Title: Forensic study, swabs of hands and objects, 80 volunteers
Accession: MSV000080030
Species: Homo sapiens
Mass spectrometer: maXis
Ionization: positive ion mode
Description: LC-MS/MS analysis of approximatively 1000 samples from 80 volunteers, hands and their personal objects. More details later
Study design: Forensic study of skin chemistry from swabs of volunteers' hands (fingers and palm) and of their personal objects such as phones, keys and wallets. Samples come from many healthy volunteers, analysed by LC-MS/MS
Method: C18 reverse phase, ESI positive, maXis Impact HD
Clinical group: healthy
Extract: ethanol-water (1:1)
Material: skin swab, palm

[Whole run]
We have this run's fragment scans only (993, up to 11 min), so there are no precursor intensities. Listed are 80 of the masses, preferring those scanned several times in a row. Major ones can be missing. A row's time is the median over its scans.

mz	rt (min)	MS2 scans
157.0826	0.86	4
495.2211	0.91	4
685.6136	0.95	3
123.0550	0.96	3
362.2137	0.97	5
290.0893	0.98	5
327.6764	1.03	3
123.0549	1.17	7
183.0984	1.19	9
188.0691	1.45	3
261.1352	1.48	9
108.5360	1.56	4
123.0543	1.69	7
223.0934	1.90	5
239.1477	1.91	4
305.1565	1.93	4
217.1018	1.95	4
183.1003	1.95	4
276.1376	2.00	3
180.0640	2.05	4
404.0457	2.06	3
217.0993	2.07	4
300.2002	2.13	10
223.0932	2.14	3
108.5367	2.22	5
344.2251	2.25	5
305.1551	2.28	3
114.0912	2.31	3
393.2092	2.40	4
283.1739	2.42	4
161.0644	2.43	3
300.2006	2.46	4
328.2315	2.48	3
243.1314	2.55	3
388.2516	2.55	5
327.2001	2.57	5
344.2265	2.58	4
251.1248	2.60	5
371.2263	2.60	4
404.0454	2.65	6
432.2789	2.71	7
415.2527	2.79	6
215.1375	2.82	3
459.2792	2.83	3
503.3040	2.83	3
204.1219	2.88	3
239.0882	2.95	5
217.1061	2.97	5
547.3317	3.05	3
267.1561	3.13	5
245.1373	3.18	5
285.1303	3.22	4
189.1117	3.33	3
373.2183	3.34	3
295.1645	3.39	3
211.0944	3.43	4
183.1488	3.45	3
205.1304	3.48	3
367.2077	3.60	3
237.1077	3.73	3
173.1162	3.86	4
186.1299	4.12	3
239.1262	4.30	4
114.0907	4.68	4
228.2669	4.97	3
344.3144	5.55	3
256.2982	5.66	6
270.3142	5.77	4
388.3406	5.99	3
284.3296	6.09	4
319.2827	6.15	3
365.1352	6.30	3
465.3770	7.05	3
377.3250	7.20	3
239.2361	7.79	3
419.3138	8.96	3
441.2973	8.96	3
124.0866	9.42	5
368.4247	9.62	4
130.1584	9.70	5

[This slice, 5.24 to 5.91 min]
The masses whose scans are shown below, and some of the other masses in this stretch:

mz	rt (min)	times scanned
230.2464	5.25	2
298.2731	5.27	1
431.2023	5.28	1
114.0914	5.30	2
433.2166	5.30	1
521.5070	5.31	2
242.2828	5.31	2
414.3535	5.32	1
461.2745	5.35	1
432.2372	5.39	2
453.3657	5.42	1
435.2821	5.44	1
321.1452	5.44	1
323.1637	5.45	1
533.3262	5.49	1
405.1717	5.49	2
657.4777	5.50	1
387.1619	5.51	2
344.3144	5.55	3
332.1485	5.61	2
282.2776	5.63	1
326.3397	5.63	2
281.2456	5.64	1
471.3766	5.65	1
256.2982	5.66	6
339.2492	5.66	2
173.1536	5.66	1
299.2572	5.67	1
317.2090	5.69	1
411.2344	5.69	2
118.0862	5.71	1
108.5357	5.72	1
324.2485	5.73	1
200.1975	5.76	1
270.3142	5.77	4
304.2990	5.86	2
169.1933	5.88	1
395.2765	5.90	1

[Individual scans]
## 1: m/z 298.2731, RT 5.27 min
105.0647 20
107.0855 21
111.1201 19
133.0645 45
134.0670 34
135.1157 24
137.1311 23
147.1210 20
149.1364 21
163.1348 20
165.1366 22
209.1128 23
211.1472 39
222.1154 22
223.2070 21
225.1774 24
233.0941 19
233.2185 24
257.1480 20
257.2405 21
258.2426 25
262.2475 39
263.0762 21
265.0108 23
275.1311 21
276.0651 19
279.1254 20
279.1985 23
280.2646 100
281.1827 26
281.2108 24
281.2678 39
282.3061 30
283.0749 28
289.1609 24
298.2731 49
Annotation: Composition C18H36NO2+; not identified further. Some main peaks are unassigned, so the spectrum may be mixed.

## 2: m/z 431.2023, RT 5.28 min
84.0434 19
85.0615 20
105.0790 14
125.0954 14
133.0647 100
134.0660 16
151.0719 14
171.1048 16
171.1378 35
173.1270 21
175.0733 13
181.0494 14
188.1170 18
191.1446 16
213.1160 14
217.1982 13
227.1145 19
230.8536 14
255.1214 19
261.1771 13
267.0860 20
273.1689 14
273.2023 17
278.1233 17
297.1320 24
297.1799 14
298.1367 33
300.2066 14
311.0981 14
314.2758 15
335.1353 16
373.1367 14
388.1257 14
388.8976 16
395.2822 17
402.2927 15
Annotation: Best ion formula, uncertain: C24H31O7+. A better scan would help confirm this. Some main peaks are unassigned, so the spectrum may be mixed.

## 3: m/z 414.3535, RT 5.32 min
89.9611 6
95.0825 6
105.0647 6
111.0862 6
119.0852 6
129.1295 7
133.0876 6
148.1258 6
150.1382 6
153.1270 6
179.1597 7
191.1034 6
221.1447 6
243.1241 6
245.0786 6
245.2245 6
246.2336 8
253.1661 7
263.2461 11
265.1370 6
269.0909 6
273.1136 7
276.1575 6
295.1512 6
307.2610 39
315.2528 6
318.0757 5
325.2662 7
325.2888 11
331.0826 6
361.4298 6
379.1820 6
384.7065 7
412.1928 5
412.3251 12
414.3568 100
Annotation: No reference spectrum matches. No formula scored well. By mass alone: 119.0852 C9H11+, 105.0647 C3H9N2O2+.

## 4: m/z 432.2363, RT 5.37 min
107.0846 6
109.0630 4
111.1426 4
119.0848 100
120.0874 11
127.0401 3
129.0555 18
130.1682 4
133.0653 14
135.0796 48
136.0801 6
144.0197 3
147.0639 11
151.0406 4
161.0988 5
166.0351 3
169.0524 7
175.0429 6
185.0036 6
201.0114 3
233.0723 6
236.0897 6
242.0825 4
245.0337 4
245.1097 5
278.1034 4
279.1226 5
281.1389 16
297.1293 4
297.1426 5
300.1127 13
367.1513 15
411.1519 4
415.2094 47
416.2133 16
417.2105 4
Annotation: Composition C24H34NO6+; not identified further.
Assigned peaks: 415.2094 = C24H31O6+ (NH3 lost) | 300.1127 = C21H16O2+• | 281.1389 = C15H21O5+ | 279.1226 = C15H19O5+ | 236.0897 = C12H14NO4+ | 147.0639 = C6H11O4+ | 135.0796 = C9H11O+ | 133.0653 = C9H9O+ | 119.0848 = C9H11+ | 107.0846 = C8H11+

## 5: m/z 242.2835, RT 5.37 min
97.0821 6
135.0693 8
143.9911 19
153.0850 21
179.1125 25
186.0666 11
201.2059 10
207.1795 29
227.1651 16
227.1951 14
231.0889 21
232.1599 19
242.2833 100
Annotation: Composition C16H36N+; not identified further. Some main peaks are unassigned, so the spectrum may be mixed.

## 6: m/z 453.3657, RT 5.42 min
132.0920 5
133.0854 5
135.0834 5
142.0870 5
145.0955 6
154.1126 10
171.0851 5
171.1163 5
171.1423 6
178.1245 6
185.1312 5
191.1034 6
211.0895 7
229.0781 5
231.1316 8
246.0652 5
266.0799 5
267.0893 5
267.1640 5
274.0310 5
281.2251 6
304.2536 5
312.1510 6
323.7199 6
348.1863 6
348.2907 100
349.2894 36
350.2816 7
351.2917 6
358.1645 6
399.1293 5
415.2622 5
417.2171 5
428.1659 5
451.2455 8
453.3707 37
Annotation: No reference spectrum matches. Formula candidates: C26H49N2O4+, score 0.10. By mass alone: 171.1163 C13H15+, 142.0870 C7H12NO2+.

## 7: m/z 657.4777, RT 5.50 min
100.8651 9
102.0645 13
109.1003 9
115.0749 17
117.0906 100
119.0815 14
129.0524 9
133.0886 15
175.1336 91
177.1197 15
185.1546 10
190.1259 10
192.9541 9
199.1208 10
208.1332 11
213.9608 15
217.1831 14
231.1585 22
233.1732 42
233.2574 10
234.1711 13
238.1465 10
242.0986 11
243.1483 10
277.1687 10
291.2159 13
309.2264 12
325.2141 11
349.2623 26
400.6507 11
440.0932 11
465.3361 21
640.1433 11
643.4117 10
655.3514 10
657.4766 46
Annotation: [M+H]+ of C33H68O12, probably PPG (11), CC(O)COC(C)COC(C)COC(C)COC(C)COC(C)COC(C)COC(C)COC(C)COC(C)COC(C)CO. Likely class: Organooxygen compounds.
Assigned peaks: 657.4766 = C33H69O12+ (precursor) | 325.2141 = C22H29O2+ | 309.2264 = C15H33O6+ | 291.2159 = C15H31O5+ | 233.1732 = C12H25O4+ | 231.1585 = C12H23O4+ | 175.1336 = C9H19O3+ | 117.0906 = C6H13O2+ | 115.0749 = C6H11O2+ | 109.1003 = C8H13+
Structure candidates for C33H68O12 [M+H]+, most likely first: PPG (11), CC(O)COC(C)COC(C)COC(C)COC(C)COC(C)COC(C)COC(C)COC(C)COC(C)COC(C)CO 0.83 | something else 0.17

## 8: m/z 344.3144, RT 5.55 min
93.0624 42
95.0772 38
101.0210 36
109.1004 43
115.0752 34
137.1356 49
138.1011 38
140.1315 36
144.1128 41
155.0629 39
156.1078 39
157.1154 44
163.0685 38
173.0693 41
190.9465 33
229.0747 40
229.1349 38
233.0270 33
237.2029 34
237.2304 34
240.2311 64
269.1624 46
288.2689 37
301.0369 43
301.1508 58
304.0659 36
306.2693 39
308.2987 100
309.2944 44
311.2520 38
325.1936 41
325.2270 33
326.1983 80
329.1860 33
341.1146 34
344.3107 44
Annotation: Best ion formula, uncertain: C20H42NO3+. Some main peaks are unassigned, so the spectrum may be mixed.

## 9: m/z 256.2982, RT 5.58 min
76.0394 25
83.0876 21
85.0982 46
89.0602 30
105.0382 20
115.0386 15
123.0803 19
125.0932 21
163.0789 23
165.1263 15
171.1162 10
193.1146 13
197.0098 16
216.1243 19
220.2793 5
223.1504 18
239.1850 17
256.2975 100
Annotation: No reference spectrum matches. No formula scored well.

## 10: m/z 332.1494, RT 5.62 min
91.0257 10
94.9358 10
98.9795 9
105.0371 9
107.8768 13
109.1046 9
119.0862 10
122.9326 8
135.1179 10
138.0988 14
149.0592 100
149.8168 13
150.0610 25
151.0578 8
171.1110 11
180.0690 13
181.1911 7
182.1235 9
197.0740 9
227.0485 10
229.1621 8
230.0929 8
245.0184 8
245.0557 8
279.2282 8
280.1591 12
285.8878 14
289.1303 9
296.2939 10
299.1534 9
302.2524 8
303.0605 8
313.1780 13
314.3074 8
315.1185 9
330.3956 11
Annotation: Best ion formula, uncertain: C18H22NO5+. Some main peaks are unassigned, so the spectrum may be mixed.

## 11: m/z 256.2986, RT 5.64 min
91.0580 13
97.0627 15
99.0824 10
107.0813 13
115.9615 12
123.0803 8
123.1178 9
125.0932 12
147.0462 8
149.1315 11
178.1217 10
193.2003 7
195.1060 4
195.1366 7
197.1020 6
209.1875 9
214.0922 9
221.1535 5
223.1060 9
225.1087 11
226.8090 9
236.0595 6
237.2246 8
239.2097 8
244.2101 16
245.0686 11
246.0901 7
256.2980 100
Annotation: Best ion formula, uncertain: C17H38N+.

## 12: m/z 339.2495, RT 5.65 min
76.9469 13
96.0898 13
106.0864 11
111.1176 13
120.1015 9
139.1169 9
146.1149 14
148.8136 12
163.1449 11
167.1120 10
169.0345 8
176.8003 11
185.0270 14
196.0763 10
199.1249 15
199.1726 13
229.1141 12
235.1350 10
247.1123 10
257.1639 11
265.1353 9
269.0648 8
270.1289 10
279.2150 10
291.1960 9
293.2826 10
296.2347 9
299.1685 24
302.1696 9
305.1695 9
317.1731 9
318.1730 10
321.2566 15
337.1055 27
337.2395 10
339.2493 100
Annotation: Best ion formula, uncertain: C18H36NaO4+. This ion alone may not settle the call. Some main peaks are unassigned, so the spectrum may be mixed.

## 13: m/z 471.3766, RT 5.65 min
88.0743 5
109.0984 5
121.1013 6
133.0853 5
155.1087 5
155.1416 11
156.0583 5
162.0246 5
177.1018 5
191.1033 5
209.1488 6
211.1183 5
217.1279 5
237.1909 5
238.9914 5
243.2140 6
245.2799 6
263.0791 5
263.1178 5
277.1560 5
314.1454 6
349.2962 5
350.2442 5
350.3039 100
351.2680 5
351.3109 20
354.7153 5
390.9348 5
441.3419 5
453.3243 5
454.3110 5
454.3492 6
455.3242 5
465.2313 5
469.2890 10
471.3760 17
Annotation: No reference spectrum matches. Formula candidates: C26H51N2O5+, score 0.56. Assuming C26H51N2O5+: assigned product ions: 454.3492 C26H48NO5+, 350.3039 C22H40NO2+, 209.1488 C8H21N2O4+, 191.1033 C7H15N2O4+, 177.1018 C10H13N2O+, 155.1416 C10H19O+, 121.1013 C9H13+, 88.0743 C4H10NO+.

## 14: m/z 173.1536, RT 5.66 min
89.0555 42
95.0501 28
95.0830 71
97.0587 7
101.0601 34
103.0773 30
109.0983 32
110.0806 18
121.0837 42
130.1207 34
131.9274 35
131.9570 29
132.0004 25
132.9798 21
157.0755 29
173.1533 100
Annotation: Likely formula C10H20O2 ([M+H]+, ion C10H21O2+). Some main peaks are unassigned, so the spectrum may be mixed.

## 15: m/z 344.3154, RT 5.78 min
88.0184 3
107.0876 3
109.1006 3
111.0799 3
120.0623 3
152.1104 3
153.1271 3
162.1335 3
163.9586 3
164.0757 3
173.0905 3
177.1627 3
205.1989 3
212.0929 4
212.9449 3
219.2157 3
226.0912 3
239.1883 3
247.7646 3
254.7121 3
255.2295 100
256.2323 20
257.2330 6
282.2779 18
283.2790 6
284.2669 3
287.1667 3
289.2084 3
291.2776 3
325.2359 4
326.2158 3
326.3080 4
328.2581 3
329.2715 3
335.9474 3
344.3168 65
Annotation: Best ion formula, uncertain: C20H42NO3+. A better scan would help confirm this.
Assigned peaks: 344.3168 = C20H42NO3+ (precursor) | 282.2779 = C18H36NO+ (C2H6O2 lost) | 255.2295 = C16H31O2+ (C4H11NO lost)

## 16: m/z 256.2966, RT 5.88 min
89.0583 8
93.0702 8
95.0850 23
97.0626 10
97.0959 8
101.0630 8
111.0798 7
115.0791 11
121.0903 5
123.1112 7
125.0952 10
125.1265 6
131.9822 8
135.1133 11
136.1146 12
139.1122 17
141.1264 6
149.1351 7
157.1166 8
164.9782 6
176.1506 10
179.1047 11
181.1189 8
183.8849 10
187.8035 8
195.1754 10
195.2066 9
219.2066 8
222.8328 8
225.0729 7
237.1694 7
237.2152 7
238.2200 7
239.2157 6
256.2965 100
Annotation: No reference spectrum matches. No formula scored well.

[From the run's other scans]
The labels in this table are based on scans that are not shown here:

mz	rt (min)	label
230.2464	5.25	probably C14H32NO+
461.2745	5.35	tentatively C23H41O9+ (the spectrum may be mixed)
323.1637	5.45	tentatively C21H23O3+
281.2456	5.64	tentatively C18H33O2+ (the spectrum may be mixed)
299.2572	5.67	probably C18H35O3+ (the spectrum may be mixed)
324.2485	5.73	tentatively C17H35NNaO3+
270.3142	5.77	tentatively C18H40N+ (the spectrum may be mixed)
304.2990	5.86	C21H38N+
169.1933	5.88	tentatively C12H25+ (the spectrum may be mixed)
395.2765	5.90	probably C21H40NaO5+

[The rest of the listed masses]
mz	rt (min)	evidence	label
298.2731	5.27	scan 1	probably C18H36NO2+ (the spectrum may be mixed)
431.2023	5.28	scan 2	tentatively C24H31O7+ (the spectrum may be mixed)
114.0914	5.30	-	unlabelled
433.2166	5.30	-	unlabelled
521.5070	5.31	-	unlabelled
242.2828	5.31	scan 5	probably C16H36N+ (the spectrum may be mixed)
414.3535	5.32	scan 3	unlabelled
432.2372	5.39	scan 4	C24H34NO6+
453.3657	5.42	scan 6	unlabelled
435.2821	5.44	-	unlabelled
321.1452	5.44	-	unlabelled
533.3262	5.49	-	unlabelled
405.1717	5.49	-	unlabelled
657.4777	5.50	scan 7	likely PPG (11), C33H68O12 [M+H]+, usually a lab contaminant
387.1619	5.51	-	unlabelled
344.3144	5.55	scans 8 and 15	tentatively C20H42NO3+ (the spectrum may be mixed)
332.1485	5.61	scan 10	tentatively C18H22NO5+ (the spectrum may be mixed)
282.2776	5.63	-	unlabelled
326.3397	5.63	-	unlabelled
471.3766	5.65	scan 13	unlabelled
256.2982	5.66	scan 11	tentatively C17H38N+
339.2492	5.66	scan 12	tentatively C18H36NaO4+ (the spectrum may be mixed)
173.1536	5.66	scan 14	probably C10H20O2 [M+H]+ (the spectrum may be mixed)
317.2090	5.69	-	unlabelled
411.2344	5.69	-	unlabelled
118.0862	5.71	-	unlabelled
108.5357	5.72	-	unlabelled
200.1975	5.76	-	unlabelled